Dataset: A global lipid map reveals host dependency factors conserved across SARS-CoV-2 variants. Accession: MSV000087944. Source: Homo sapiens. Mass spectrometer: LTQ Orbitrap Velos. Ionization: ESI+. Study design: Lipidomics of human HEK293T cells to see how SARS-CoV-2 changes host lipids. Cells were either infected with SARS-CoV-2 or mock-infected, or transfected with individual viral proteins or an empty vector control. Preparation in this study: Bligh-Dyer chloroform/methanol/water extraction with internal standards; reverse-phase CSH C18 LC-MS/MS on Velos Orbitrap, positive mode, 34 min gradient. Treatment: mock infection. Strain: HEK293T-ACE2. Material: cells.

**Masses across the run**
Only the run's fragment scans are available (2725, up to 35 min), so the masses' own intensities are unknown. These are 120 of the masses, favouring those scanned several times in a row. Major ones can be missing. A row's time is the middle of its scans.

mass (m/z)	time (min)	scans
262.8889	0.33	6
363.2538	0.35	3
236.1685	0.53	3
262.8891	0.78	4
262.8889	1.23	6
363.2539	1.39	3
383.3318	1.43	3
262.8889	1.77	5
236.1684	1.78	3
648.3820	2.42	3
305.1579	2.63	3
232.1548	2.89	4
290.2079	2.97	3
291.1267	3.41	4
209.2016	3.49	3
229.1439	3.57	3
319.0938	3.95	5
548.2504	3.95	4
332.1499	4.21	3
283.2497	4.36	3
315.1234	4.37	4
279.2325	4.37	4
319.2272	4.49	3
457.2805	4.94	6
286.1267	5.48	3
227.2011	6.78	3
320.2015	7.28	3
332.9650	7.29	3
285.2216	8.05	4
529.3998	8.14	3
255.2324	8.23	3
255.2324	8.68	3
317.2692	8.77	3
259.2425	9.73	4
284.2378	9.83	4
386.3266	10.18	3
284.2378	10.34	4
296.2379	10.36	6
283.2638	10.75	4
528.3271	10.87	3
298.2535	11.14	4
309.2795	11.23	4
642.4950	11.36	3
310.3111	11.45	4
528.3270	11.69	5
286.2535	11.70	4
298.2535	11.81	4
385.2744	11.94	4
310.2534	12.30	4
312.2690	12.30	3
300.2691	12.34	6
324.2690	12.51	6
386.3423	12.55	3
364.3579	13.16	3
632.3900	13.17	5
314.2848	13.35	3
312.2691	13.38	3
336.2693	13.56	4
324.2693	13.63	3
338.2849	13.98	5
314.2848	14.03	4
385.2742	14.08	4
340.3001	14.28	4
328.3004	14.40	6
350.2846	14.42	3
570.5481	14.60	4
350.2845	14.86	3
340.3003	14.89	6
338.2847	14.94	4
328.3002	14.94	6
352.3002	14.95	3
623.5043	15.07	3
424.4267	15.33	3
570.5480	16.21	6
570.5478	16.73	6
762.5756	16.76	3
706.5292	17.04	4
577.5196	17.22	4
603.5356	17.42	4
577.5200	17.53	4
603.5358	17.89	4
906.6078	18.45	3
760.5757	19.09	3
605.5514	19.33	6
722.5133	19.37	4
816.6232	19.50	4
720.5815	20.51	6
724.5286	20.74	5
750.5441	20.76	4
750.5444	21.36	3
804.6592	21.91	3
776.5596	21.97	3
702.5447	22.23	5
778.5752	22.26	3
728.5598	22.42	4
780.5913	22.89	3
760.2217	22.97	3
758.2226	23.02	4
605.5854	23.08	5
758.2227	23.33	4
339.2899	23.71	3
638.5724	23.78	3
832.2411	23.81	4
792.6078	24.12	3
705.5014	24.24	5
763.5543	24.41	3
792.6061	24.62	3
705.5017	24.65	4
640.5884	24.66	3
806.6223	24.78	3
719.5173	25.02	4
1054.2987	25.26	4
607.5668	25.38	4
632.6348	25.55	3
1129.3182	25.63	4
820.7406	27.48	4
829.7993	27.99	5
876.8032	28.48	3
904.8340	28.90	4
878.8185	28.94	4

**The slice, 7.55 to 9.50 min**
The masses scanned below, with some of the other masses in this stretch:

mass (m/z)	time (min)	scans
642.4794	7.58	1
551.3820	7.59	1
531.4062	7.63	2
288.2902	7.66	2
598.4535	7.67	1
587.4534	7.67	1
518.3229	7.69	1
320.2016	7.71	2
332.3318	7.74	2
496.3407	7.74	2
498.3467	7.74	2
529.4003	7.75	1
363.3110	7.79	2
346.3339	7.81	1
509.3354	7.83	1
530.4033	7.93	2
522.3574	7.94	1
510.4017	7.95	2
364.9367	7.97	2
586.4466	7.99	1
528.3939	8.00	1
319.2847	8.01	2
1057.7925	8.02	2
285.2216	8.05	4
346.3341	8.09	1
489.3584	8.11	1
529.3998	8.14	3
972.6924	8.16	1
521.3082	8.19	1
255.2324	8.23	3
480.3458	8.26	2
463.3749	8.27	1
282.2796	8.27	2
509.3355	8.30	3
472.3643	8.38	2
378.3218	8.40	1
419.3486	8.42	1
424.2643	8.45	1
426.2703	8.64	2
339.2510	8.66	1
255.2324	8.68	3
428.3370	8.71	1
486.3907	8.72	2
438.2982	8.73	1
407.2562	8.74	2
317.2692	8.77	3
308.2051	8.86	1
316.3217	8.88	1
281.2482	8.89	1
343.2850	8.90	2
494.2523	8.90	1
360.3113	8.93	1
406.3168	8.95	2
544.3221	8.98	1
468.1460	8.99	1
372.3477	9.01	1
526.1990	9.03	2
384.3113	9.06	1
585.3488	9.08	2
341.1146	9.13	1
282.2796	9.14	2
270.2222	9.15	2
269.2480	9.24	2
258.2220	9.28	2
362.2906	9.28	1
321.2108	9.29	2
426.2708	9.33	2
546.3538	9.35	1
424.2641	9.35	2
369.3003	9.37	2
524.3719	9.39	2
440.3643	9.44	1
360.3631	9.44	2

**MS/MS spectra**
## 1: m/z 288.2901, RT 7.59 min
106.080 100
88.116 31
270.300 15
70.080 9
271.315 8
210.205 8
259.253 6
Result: Best ion formula, uncertain: C17H38NO2+. Much of the strong signal is not assigned to this ion.

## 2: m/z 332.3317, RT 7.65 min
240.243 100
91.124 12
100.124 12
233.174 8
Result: Best ion formula, uncertain: C23H42N+. Much of the strong signal is not assigned to this ion.

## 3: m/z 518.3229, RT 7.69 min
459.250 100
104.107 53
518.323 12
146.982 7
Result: Likely the lipid LPC 16:0 (C24H50NO7P, [M+Na]+). Confidence 0.73.
Peak assignments:
- 518.323 precursor
- 459.250 C21H41NaO7P+ (C3H9N lost)
- 146.982 C2H5NaO4P+
- 104.107 C5H14NO+

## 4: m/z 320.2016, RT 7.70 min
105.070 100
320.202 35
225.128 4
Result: Ion C22H26NO+, likely [M+NH4]+ of C22H22O; structure open. A better scan would help confirm this. Confidence 0.88.
Peak assignments:
- 320.202 precursor
- 225.128 C16H17O+ (C6H9N lost)
- 105.070 C8H9+
Ranked candidates for C22H22O [M+NH4]+:
- 3,4-bis(1-phenylethyl)phenol, CC(c1ccccc1)c1ccc(O)cc1C(C)c1ccccc1: 0.15
- 3,5-bis(1-phenylethyl)phenol, CC(c1ccccc1)c1cc(O)cc(C(C)c2ccccc2)c1: 0.06
- other: 0.79

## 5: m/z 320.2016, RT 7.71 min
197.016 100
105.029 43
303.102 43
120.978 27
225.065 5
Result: Best ion formula, uncertain: C22H26NO+. A better scan would help confirm this. Much of the strong signal is not assigned to this ion.

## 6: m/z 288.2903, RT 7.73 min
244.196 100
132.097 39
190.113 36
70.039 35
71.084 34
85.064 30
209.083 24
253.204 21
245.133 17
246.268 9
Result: Best ion formula, uncertain: C17H38NO2+. Much of the strong signal is not assigned to this ion.

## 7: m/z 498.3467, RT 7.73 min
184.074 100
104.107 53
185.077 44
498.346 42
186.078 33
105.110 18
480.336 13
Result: Best ion formula, uncertain: C24H51NO7P+. What was isolated is the M+2 isotope of that ion. Confidence 0.85.

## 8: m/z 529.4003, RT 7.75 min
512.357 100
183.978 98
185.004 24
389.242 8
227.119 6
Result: Best ion formula, uncertain: C32H53N2O4+. A better scan would help confirm this. Much of the strong signal is not assigned to this ion.

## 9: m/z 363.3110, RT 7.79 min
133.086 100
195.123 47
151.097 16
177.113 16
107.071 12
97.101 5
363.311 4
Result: Putatively 3,6,9,12-Tetraoxatetracosan-1-ol (C20H42O5, [M+H]+): C(CCCCC)CCCCCCOCCOCCOCCOCCO Chain isomers are possible.
Peak assignments:
- 363.311 precursor
- 195.123 C8H19O5+
- 151.097 C6H15O4+

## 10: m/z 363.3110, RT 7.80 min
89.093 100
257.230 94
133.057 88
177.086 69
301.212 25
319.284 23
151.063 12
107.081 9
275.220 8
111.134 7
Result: Composition C20H43O5+; not identified further. A better scan would help confirm this. Much of the strong signal is not assigned to this ion.

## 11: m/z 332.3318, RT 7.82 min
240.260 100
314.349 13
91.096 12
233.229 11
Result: Best ion formula, uncertain: C23H42N+. A better scan would help confirm this. Much of the strong signal is not assigned to this ion.

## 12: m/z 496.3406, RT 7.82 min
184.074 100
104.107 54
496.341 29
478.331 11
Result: Elutes with scan 3, and the two masses fit one molecule, C24H50NO7P, as [M+Na]+ there and [M+H]+ here. Lipid: LPC 16:0 (C24H50NO7P, [M+H]+).
Peak assignments:
- 496.341 precursor
- 478.331 C24H49NO6P+ (H2O lost)
- 184.074 C5H15NO4P+
- 104.107 C5H14NO+

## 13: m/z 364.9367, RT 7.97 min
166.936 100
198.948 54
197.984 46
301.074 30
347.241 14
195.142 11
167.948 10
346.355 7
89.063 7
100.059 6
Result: Reads as inorganic or metal-containing ion. A better scan would help confirm this. Confidence 0.78.

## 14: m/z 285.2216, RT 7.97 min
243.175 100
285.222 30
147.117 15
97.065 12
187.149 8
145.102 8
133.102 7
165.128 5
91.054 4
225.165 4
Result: Composition C20H29O+; not identified further. Confidence 0.99. Likely class: Prenol lipids.
Peak assignments:
- 285.222 precursor
- 243.175 C17H23O+ (C3H6 lost)
- 225.165 C17H21+ (C3H8O lost)
- 187.149 C14H19+ (C6H10O lost)
- 165.128 C11H17O+
- 147.117 C11H15+
- 145.102 C11H13+
- 133.102 C10H13+
- 97.065 C6H9O+
- 91.054 C7H7+

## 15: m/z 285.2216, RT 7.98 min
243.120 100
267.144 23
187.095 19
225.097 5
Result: Composition C20H29O+; not identified further. A better scan would help confirm this. Much of the strong signal is not assigned to this ion.

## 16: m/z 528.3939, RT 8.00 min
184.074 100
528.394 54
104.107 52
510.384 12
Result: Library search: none. Formula: undetermined. Precursor loses H2O to 510.384. Small ions: 104.107 C5H14NO+. Possible markers: 104.107 (choline).

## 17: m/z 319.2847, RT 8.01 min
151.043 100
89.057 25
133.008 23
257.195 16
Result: Composition C18H39O4+; not identified further. A better scan would help confirm this. Much of the strong signal is not assigned to this ion.

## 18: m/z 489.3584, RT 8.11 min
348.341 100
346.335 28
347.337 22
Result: Composition C30H49O5+; not identified further. A better scan would help confirm this. Confidence 0.90.
Ranked candidates for C30H48O5 [M+H]+:
- bayogenin, CC1(C)CCC2(C(=O)O)CCC3(C)C(=CCC4C5(C)CC(O)C(O)C(C)(CO)C5CCC43C)C2C1: 0.11
- other: 0.89

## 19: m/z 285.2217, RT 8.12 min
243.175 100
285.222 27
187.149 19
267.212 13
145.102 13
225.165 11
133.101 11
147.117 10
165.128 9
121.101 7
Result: Composition C20H29O+; not identified further. Confidence 0.99. Likely class: Prenol lipids.
Peak assignments:
- 285.222 precursor
- 267.212 C20H27+ (H2O lost)
- 243.175 C17H23O+ (C3H6 lost)
- 225.165 C17H21+ (C3H8O lost)
- 187.149 C14H19+ (C6H10O lost)
- 165.128 C11H17O+
- 147.117 C11H15+
- 145.102 C11H13+
- 133.101 C10H13+
- 121.101 C9H13+

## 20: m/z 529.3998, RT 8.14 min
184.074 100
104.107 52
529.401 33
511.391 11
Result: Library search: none. Formula candidates: C32H53N2O4+, score 0.81. If right, neutral C32H52N2O4, [M+H]+. Assuming C32H53N2O4+: fragments: 511.391 C32H51N2O3+, 104.107 C5H14NO+. Precursor loses H2O to 511.391.

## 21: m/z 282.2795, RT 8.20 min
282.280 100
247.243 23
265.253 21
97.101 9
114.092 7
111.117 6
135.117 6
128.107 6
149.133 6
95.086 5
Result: [M+H]+ of FA 18:1 amide, C18H35NO; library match, given at the level the spectrum supports. Double-bond position and branching are not determined.
Peak assignments:
- 282.280 precursor
- 265.253 C18H33O+ (NH3 lost)
- 247.243 C18H31+ (H2O + NH3 lost)
- 149.133 C11H17+
- 135.117 C10H15+
- 128.107 C7H14NO+
- 114.092 C6H12NO+
- 111.117 C8H15+
- 97.101 C7H13+
- 95.086 C7H11+

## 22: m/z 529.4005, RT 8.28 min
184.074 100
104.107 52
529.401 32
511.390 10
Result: Level 4: C32H53N2O4+.
Peak assignments:
- 529.401 precursor
- 511.390 C32H51N2O3+ (H2O lost)
- 104.107 C5H14NO+

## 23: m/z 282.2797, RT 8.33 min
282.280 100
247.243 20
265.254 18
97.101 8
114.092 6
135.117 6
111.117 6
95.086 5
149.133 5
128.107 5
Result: C18H35NO, seen as [M+H]+: FA 18:1 amide. Belongs to fatty acid amide.
Peak assignments:
- 282.280 precursor
- 265.254 C18H33O+ (NH3 lost)
- 247.243 C18H31+ (H2O + NH3 lost)
- 149.133 C11H17+
- 135.117 C10H15+
- 128.107 C7H14NO+
- 114.092 C6H12NO+
- 111.117 C8H15+
- 97.101 C7H13+
- 95.086 C7H11+

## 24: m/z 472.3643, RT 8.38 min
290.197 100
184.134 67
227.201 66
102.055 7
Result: Composition C26H50NO6+; not identified further. Confidence 0.93.
Peak assignments:
- 290.197 C14H28NO5+
- 227.201 C14H27O2+
- 184.134 C10H18NO2+
- 102.055 C4H8NO2+

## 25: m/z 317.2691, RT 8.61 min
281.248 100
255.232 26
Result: Ion C18H37O4+, likely [M+H]+ of C18H36O4; structure open. Confidence 0.99.
Peak assignments:
- 281.248 C18H33O2+ (2 H2O lost)
- 255.232 C16H31O2+ (C2H6O2 lost)
Ranked candidates for C18H36O4 [M+H]+:
- 9,10-Dihydroxystearic acid, CCCCCCCCC(O)C(O)CCCCCCCC(=O)O: 0.16
- 2-hydroxyethyl 10-hydroxyhexadecanoate, CCCCCCC(O)CCCCCCCCC(=O)OCCO: 0.09
- O=C(CCCCCCCCCCCCCCCO)OCCO (in silico): 0.04
- other: 0.71

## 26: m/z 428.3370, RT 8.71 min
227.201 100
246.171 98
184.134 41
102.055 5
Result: Formula only (level 4): ion C24H46NO5+; adduct uncertain.
Peak assignments:
- 246.171 C12H24NO4+
- 227.201 C14H27O2+
- 184.134 C10H18NO2+
- 102.055 C4H8NO2+

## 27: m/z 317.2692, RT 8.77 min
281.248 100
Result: Ion C18H37O4+, likely [M+H]+ of C18H36O4; structure open. Confidence 0.97. Likely class: Fatty Acyls.
Peak assignments:
- 281.248 C18H33O2+ (2 H2O lost)
Ranked candidates for C18H36O4 [M+H]+:
- 9,10-Dihydroxystearic acid, CCCCCCCCC(O)C(O)CCCCCCCC(=O)O: 0.16
- 2-hydroxyethyl 10-hydroxyhexadecanoate, CCCCCCC(O)CCCCCCCCC(=O)OCCO: 0.09
- O=C(CCCCCCCCCCCCCCCO)OCCO (in silico): 0.04
- other: 0.71

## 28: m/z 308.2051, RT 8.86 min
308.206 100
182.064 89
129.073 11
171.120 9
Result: Best ion formula, uncertain: C18H30NOS+. Confidence 0.68.
Peak assignments:
- 308.206 precursor
- 182.064 C9H12NOS+
- 171.120 C10H19S+
- 129.073 C7H13S+

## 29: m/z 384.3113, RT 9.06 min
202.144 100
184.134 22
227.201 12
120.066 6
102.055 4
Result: Composition C22H42NO4+; not identified further. Confidence 0.98.
Peak assignments:
- 227.201 C14H27O2+
- 202.144 C10H20NO3+
- 184.134 C10H18NO2+
- 120.066 C4H10NO3+
- 102.055 C4H8NO2+

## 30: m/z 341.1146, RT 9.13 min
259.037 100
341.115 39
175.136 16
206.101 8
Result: Ion C19H21N2S2+, likely [M+H]+ of C19H20N2S2; structure open. Confidence 0.98. Likely class: Benzothiazoles.
Peak assignments:
- 341.115 precursor
- 259.037 C13H11N2S2+ (C6H10 lost)
- 206.101 C12H16NS+
- 175.136 C12H17N+•
Ranked candidates for C19H20N2S2 [M+H]+:
- c1ccc2sc(Sc3ccc(NC4CCCCC4)cc3)nc2c1 (in silico): 0.16
- other: 0.84

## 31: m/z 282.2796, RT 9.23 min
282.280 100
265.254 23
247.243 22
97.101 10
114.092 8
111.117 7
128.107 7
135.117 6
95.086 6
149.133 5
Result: Lipid FA 18:1 amide (C18H35NO, [M+H]+), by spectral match. Double-bond position and branching are not determined.
Peak assignments:
- 282.280 precursor
- 265.254 C18H33O+ (NH3 lost)
- 247.243 C18H31+ (H2O + NH3 lost)
- 149.133 C11H17+
- 135.117 C10H15+
- 128.107 C7H14NO+
- 114.092 C6H12NO+
- 111.117 C8H15+
- 97.101 C7H13+
- 95.086 C7H11+

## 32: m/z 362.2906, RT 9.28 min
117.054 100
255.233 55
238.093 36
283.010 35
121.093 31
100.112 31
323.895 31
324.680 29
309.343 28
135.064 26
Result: Best ion formula, uncertain: C19H40NO5+.

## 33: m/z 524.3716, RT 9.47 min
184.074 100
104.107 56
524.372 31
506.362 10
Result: LPC 18:0, C26H54NO7P, [M+H]+; lysophosphatidylcholine by its class-specific fragments.
Peak assignments:
- 524.372 precursor
- 506.362 C26H53NO6P+ (H2O lost)
- 184.074 C5H15NO4P+
- 104.107 C5H14NO+

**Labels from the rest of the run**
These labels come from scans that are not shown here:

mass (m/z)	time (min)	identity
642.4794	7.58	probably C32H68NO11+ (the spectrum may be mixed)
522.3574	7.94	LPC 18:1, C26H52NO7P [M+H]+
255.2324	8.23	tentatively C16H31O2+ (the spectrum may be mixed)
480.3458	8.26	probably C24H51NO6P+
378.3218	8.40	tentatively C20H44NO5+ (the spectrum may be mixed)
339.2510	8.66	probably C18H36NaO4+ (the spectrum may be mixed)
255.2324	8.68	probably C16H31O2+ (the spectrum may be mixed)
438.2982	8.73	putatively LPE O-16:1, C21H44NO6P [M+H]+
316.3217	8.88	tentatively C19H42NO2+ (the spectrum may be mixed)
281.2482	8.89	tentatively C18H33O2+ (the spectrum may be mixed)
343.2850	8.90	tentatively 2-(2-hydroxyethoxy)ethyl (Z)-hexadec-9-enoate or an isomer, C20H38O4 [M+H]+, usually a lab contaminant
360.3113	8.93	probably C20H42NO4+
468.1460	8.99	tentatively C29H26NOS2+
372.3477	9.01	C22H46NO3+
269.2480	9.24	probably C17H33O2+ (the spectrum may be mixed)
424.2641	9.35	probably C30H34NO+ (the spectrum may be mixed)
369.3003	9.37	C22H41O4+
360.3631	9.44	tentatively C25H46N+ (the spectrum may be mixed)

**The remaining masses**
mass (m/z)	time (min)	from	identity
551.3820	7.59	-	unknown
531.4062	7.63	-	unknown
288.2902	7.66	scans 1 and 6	tentatively C17H38NO2+ (the spectrum may be mixed)
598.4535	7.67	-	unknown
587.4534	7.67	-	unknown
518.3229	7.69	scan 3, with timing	probably [M+Na]+ of the molecule that gives 496.3407 (LPC 16:0)
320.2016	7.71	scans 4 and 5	probably C22H22O [M+NH4]+
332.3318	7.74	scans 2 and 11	tentatively C23H42N+ (the spectrum may be mixed)
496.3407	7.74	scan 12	LPC 16:0, C24H50NO7P [M+H]+
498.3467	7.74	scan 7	perhaps an isotope peak of C24H51NO7P+
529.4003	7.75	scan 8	tentatively C32H53N2O4+ (the spectrum may be mixed)
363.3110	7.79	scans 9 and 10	putatively 3,6,9,12-Tetraoxatetracosan-1-ol or an isomer, C20H42O5 [M+H]+, usually a lab contaminant
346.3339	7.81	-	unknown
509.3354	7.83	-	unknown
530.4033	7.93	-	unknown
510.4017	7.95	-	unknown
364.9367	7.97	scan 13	probably an inorganic or metal-containing ion
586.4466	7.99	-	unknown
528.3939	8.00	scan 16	unknown
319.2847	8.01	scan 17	probably C18H39O4+ (the spectrum may be mixed)
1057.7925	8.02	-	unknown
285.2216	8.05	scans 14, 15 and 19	C20H29O+
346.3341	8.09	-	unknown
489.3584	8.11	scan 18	probably C30H49O5+
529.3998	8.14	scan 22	C32H53N2O4+
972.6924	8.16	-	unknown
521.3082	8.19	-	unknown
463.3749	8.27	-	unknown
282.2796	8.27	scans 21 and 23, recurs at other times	putatively FA 18:1 amide, C18H35NO [M+H]+, usually a lab contaminant (perhaps background, or a peak's tail)
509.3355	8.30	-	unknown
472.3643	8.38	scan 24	C26H50NO6+
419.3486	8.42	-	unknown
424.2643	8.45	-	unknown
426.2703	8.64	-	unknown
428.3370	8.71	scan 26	C24H46NO5+
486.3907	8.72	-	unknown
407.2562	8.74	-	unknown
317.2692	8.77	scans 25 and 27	probably C18H36O4 [M+H]+
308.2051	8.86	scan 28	tentatively C18H30NOS+
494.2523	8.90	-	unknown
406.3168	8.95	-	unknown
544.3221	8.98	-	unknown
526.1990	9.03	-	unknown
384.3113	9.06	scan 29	C22H42NO4+
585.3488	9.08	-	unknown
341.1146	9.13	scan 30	probably C19H20N2S2 [M+H]+
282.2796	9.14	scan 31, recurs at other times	putatively FA 18:1 amide, C18H35NO [M+H]+, usually a lab contaminant (perhaps background, or a peak's tail)
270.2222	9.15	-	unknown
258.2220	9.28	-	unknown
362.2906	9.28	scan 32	tentatively C19H40NO5+
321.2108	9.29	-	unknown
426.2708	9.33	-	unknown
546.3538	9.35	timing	probably [M+Na]+ of the molecule that gives 524.3719 (LPC 18:0)
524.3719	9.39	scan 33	LPC 18:0, C26H54NO7P [M+H]+
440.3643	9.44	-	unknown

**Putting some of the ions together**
- At 7.74 min, 2 masses probably come from one molecule, LPC 16:0 (C24H50NO7P): 496.3407 [M+H]+ and 518.3229 [M+Na]+.
- At 9.39 min, 2 masses probably come from one molecule, LPC 18:0 (C26H54NO7P): 524.3719 [M+H]+ and 546.3538 [M+Na]+.